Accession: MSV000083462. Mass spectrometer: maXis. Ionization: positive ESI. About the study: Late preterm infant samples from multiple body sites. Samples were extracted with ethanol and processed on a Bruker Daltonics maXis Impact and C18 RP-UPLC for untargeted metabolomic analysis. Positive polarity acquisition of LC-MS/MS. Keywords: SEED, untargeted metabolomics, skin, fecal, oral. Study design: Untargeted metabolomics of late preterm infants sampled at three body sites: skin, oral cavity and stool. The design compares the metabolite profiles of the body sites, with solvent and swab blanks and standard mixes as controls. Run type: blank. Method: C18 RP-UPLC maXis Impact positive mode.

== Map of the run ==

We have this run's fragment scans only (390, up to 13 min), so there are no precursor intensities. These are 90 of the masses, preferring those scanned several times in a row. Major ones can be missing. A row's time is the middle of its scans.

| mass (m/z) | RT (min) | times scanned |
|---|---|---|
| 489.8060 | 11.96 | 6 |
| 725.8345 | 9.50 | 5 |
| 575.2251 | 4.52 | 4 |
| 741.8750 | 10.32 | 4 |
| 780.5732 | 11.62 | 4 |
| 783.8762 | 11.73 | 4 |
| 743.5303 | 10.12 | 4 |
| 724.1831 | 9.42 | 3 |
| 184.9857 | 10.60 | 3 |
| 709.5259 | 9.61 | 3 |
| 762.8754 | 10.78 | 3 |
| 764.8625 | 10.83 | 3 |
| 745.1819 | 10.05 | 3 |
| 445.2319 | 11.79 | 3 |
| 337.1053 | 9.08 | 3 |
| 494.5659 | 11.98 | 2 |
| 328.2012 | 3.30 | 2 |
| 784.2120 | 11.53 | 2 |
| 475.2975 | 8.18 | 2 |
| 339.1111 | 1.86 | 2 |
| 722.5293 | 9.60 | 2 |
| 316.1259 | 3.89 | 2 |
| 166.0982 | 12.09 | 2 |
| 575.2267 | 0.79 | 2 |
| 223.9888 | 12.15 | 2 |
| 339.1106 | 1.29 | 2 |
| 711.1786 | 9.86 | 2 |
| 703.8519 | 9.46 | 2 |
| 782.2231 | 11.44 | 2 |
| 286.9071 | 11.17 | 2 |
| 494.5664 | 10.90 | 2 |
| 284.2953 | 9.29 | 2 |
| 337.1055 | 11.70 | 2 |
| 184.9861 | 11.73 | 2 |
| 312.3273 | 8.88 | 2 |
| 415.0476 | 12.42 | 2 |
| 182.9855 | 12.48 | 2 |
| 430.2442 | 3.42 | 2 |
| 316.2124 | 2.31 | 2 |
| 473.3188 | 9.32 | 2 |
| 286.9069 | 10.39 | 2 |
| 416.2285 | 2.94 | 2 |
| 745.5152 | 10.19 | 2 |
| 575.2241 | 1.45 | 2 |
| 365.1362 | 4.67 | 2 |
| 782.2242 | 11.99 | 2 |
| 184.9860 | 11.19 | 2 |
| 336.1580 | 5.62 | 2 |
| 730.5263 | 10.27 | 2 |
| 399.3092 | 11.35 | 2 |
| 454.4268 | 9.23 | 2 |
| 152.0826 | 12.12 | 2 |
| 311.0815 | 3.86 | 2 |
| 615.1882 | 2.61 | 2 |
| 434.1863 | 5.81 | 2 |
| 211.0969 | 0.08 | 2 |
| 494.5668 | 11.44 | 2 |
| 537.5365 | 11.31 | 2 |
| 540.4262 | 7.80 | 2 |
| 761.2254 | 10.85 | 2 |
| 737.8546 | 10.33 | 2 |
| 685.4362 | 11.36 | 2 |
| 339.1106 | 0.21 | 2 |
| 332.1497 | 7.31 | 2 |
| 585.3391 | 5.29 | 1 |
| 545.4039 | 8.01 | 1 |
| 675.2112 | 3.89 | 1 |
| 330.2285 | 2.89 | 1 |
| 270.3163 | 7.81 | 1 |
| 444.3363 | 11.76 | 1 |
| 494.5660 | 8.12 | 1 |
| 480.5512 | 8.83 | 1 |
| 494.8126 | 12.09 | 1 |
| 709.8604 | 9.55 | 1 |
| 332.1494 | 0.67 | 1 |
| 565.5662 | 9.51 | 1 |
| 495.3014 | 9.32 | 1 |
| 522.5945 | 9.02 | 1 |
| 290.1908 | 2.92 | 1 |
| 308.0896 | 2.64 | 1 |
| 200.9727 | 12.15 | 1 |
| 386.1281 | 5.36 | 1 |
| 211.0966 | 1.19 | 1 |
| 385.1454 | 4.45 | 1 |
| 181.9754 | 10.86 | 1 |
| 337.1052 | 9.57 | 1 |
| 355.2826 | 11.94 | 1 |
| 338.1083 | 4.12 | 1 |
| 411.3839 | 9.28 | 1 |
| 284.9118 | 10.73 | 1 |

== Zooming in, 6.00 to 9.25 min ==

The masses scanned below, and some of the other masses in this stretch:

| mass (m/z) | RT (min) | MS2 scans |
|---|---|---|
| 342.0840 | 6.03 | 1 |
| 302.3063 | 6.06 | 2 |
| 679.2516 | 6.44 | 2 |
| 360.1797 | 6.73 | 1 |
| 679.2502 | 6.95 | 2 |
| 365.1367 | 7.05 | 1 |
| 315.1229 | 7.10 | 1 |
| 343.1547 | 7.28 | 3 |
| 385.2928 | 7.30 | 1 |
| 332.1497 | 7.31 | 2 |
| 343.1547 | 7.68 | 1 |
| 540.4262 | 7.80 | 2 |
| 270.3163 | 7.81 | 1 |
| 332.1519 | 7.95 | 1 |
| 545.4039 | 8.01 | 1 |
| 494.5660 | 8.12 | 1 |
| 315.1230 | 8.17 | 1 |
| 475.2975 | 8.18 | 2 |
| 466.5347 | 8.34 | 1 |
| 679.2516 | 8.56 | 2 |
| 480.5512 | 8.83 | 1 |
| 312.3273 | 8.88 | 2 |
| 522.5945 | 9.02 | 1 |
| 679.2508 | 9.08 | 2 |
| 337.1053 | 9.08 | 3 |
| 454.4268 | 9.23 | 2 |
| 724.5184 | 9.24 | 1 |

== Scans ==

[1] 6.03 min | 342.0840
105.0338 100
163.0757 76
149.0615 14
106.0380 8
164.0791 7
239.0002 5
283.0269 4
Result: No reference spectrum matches. Ranked ion formulas (unconfirmed): C13H17N3O6P+ 0.23.

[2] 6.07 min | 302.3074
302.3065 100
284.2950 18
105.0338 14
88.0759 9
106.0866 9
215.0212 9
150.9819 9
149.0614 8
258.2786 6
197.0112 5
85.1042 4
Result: C18H40NO2+; most likely C18H39NO2 as [M+H]+. No structure assigned.

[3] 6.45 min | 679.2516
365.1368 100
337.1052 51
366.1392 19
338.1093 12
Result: C38H40NaO10+; most likely C19H20O5 as [2M+Na]+. No structure assigned. This ion alone may not settle the call. Estimated probability 0.80.

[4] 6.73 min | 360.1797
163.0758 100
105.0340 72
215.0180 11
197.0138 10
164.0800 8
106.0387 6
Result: Tentatively Di(propylene glycol) dibenzoate, CC(COCC(C)OC(=O)c1ccccc1)OC(=O)c1ccccc1 (C20H22O5, [M+NH4]+). Estimated probability 0.62.
Assigned peaks: 163.0758 = C10H11O2+ loss of C10H15NO3; 105.0340 = C7H5O+
Ranked candidates for C20H22O5 [M+NH4]+: Di(propylene glycol) dibenzoate, CC(COCC(C)OC(=O)c1ccccc1)OC(=O)c1ccccc1 (0.62); 2-(2-benzoyloxypropoxy)propyl benzoate, CC(COC(=O)c1ccccc1)OCC(C)OC(=O)c1ccccc1 (0.14); 2-(1-benzoyloxypropan-2-yloxy)propyl benzoate, CC(COC(=O)c1ccccc1)OC(C)COC(=O)c1ccccc1 (0.06); 3-(3-benzoyloxypropoxy)propyl benzoate, O=C(OCCCOCCCOC(=O)c1ccccc1)c1ccccc1 (0.04); not listed (0.14)

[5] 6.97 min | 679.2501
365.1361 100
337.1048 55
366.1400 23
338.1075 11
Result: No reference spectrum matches. Ranked ion formulas (unconfirmed): C29H43O18+ 0.08.

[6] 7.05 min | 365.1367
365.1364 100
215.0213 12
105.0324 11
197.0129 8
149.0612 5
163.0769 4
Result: C20H22NaO5+; most likely C20H22O5 as [M+Na]+. No structure assigned. Estimated probability 0.79. Likely class: Benzene and substituted derivatives. This scan alone may not settle the call.
Assigned peaks: 365.1364 = C20H22NaO5+ (precursor); 163.0769 = C10H11O2+; 149.0612 = C9H9O2+
Ranked candidates for C20H22O5 [M+Na]+: Di(propylene glycol) dibenzoate, CC(COCC(C)OC(=O)c1ccccc1)OC(=O)c1ccccc1 (0.20); 2-(2-benzoyloxypropoxy)propyl benzoate, CC(COC(=O)c1ccccc1)OCC(C)OC(=O)c1ccccc1 (0.11); 3-(3-benzoyloxypropoxy)propyl benzoate, O=C(OCCCOCCCOC(=O)c1ccccc1)c1ccccc1 (0.08); not listed (0.61)

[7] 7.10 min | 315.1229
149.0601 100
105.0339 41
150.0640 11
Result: [M+H]+ of C18H18O5; probably Diethylene glycol dibenzoate, O=C(OCCOCCOC(=O)c1ccccc1)c1ccccc1 or a near isomer. Estimated probability 0.89.
Assigned peaks: 149.0601 = C9H9O2+ loss of C9H10O3; 105.0339 = C7H5O+
Ranked candidates for C18H18O5 [M+H]+: Diethylene glycol dibenzoate, O=C(OCCOCCOC(=O)c1ccccc1)c1ccccc1 (0.42); not listed (0.58)

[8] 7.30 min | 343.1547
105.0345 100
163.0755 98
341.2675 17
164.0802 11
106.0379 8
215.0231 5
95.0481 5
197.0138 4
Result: Tentatively Di(propylene glycol) dibenzoate, CC(COCC(C)OC(=O)c1ccccc1)OC(=O)c1ccccc1 (C20H22O5, [M+H]+). Estimated probability 0.60.
Assigned peaks: 163.0755 = C10H11O2+ loss of C10H12O3; 105.0345 = C7H5O+; 95.0481 = C6H7O+
Ranked candidates for C20H22O5 [M+H]+: Di(propylene glycol) dibenzoate, CC(COCC(C)OC(=O)c1ccccc1)OC(=O)c1ccccc1 (0.60); 2-(2-benzoyloxypropoxy)propyl benzoate, CC(COC(=O)c1ccccc1)OCC(C)OC(=O)c1ccccc1 (0.11); 3-(3-benzoyloxypropoxy)propyl benzoate, O=C(OCCCOCCCOC(=O)c1ccccc1)c1ccccc1 (0.10); 2-(1-benzoyloxypropan-2-yloxy)propyl benzoate, CC(COC(=O)c1ccccc1)OC(C)COC(=O)c1ccccc1 (0.09); not listed (0.10)

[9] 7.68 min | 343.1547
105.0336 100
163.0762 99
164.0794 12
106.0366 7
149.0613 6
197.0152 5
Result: Tentatively Di(propylene glycol) dibenzoate, CC(COCC(C)OC(=O)c1ccccc1)OC(=O)c1ccccc1 (C20H22O5, [M+H]+). Estimated probability 0.60. Likely class: Benzene and substituted derivatives.
Assigned peaks: 163.0762 = C10H11O2+ loss of C10H12O3; 149.0613 = C9H9O2+ loss of C11H14O3; 105.0336 = C7H5O+
Ranked candidates for C20H22O5 [M+H]+: Di(propylene glycol) dibenzoate, CC(COCC(C)OC(=O)c1ccccc1)OC(=O)c1ccccc1 (0.60); 2-(2-benzoyloxypropoxy)propyl benzoate, CC(COC(=O)c1ccccc1)OCC(C)OC(=O)c1ccccc1 (0.11); 3-(3-benzoyloxypropoxy)propyl benzoate, O=C(OCCCOCCCOC(=O)c1ccccc1)c1ccccc1 (0.10); 2-(1-benzoyloxypropan-2-yloxy)propyl benzoate, CC(COC(=O)c1ccccc1)OC(C)COC(=O)c1ccccc1 (0.09); not listed (0.10)

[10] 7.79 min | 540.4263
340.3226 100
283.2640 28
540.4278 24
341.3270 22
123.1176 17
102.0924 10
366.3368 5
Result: C31H58NO6+; most likely C31H57NO6 as [M+H]+. No structure assigned. Estimated probability 0.81. Likely class: Fatty Acyls.
Assigned peaks: 540.4278 = C31H58NO6+ (precursor); 366.3368 = C23H44NO2+ loss of C8H14O4; 340.3226 = C21H42NO2+; 283.2640 = C18H35O2+; 123.1176 = C9H15+; 102.0924 = C5H12NO+
Ranked candidates for C31H57NO6 [M+H]+: CCCCCCCCCCCCCCCC(=O)OCCN1C(C)(C)CC(OC(=O)CCC(=O)O)CC1(C)C (in silico) (0.23); not listed (0.77)

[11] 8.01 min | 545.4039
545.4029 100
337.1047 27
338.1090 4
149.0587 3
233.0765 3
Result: Best ion formula, uncertain: C28H58NaO8+. This ion alone may not settle the call.

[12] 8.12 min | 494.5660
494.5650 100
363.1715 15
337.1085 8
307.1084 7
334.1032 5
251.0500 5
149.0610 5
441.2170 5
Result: Best ion formula, uncertain: C34H72N+. This scan alone may not settle the call.

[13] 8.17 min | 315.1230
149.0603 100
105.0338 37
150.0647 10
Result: [M+H]+ of C18H18O5; probably Diethylene glycol dibenzoate, O=C(OCCOCCOC(=O)c1ccccc1)c1ccccc1 or a near isomer. Estimated probability 0.89.
Assigned peaks: 149.0603 = C9H9O2+ loss of C9H10O3; 105.0338 = C7H5O+
Ranked candidates for C18H18O5 [M+H]+: Diethylene glycol dibenzoate, O=C(OCCOCCOC(=O)c1ccccc1)c1ccccc1 (0.42); not listed (0.58)

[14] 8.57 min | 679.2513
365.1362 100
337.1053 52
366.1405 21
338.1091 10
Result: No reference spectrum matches. Ranked ion formulas (unconfirmed): C40H39O10+ 0.13.

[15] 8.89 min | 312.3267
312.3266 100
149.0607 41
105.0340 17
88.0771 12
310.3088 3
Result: The ion is C20H42NO+. This scan alone may not settle the call.

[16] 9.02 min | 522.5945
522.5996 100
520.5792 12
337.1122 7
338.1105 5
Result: Best ion formula, uncertain: C36H76N+.

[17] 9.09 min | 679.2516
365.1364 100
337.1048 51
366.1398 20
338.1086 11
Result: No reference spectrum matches. Ranked ion formulas (unconfirmed): C40H39O10+ 0.18.

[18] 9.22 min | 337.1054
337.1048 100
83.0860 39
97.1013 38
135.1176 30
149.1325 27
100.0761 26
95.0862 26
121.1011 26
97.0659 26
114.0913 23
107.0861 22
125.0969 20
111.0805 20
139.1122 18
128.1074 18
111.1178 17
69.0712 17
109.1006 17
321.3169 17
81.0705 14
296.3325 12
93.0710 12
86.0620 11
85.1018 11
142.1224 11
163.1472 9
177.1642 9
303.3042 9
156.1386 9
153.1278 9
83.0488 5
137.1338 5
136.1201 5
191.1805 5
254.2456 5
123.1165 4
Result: Best ion formula, uncertain: C18H18NaO5+. This scan alone may not settle the call. Estimated probability 0.83.
Assigned peaks: 337.1048 = C18H18NaO5+ (precursor); 135.1176 = C10H15+; 125.0969 = C8H13O+; 121.1011 = C9H13+; 111.0805 = C7H11O+; 107.0861 = C8H11+; 97.1013 = C7H13+; 97.0659 = C6H9O+; 95.0862 = C7H11+; 93.0710 = C7H9+; 85.1018 = C6H13+; 83.0860 = C6H11+; 81.0705 = C6H9+; 69.0712 = C5H9+

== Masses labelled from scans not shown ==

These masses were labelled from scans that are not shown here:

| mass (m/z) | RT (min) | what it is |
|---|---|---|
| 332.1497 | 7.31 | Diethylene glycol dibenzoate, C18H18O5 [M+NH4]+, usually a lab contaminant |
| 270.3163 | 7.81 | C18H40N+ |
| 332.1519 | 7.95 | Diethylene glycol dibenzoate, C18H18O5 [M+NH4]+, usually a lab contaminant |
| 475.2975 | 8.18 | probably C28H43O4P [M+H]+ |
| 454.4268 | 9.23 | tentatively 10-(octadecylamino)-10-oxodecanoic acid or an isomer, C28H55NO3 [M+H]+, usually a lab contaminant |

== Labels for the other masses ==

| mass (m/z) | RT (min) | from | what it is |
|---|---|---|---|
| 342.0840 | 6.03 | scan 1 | unassigned |
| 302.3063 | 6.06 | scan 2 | probably C18H39NO2 [M+H]+ |
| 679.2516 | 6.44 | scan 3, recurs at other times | probably C19H20O5 [2M+Na]+ (perhaps background, or a peak's tail) |
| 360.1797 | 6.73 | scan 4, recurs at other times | tentatively Di(propylene glycol) dibenzoate, C20H22O5 [M+NH4]+, usually a lab contaminant (perhaps background, or a peak's tail) |
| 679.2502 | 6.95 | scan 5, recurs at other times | unassigned (perhaps background, or a peak's tail) |
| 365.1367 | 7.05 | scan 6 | probably C20H22O5 [M+Na]+ |
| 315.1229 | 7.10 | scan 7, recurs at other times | likely Diethylene glycol dibenzoate or an isomer, C18H18O5 [M+H]+, usually a lab contaminant (perhaps background, or a peak's tail) |
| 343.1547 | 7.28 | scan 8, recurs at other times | tentatively Di(propylene glycol) dibenzoate, C20H22O5 [M+H]+, usually a lab contaminant (perhaps background, or a peak's tail) |
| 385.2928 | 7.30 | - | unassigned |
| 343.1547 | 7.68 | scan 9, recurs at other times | tentatively Di(propylene glycol) dibenzoate, C20H22O5 [M+H]+, usually a lab contaminant (perhaps background, or a peak's tail) |
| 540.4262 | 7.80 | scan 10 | probably C31H57NO6 [M+H]+ |
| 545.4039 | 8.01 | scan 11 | tentatively C28H58NaO8+ |
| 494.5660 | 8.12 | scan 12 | tentatively C34H72N+ |
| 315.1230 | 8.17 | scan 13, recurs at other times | likely Diethylene glycol dibenzoate or an isomer, C18H18O5 [M+H]+, usually a lab contaminant (perhaps background, or a peak's tail) |
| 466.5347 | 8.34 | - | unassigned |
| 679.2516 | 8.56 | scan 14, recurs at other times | unassigned (perhaps background, or a peak's tail) |
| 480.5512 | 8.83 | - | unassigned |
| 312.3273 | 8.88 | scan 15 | probably C20H42NO+ |
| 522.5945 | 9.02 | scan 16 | tentatively C36H76N+ |
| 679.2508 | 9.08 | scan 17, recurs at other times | unassigned (perhaps background, or a peak's tail) |
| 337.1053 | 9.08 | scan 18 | tentatively C18H18NaO5+ |
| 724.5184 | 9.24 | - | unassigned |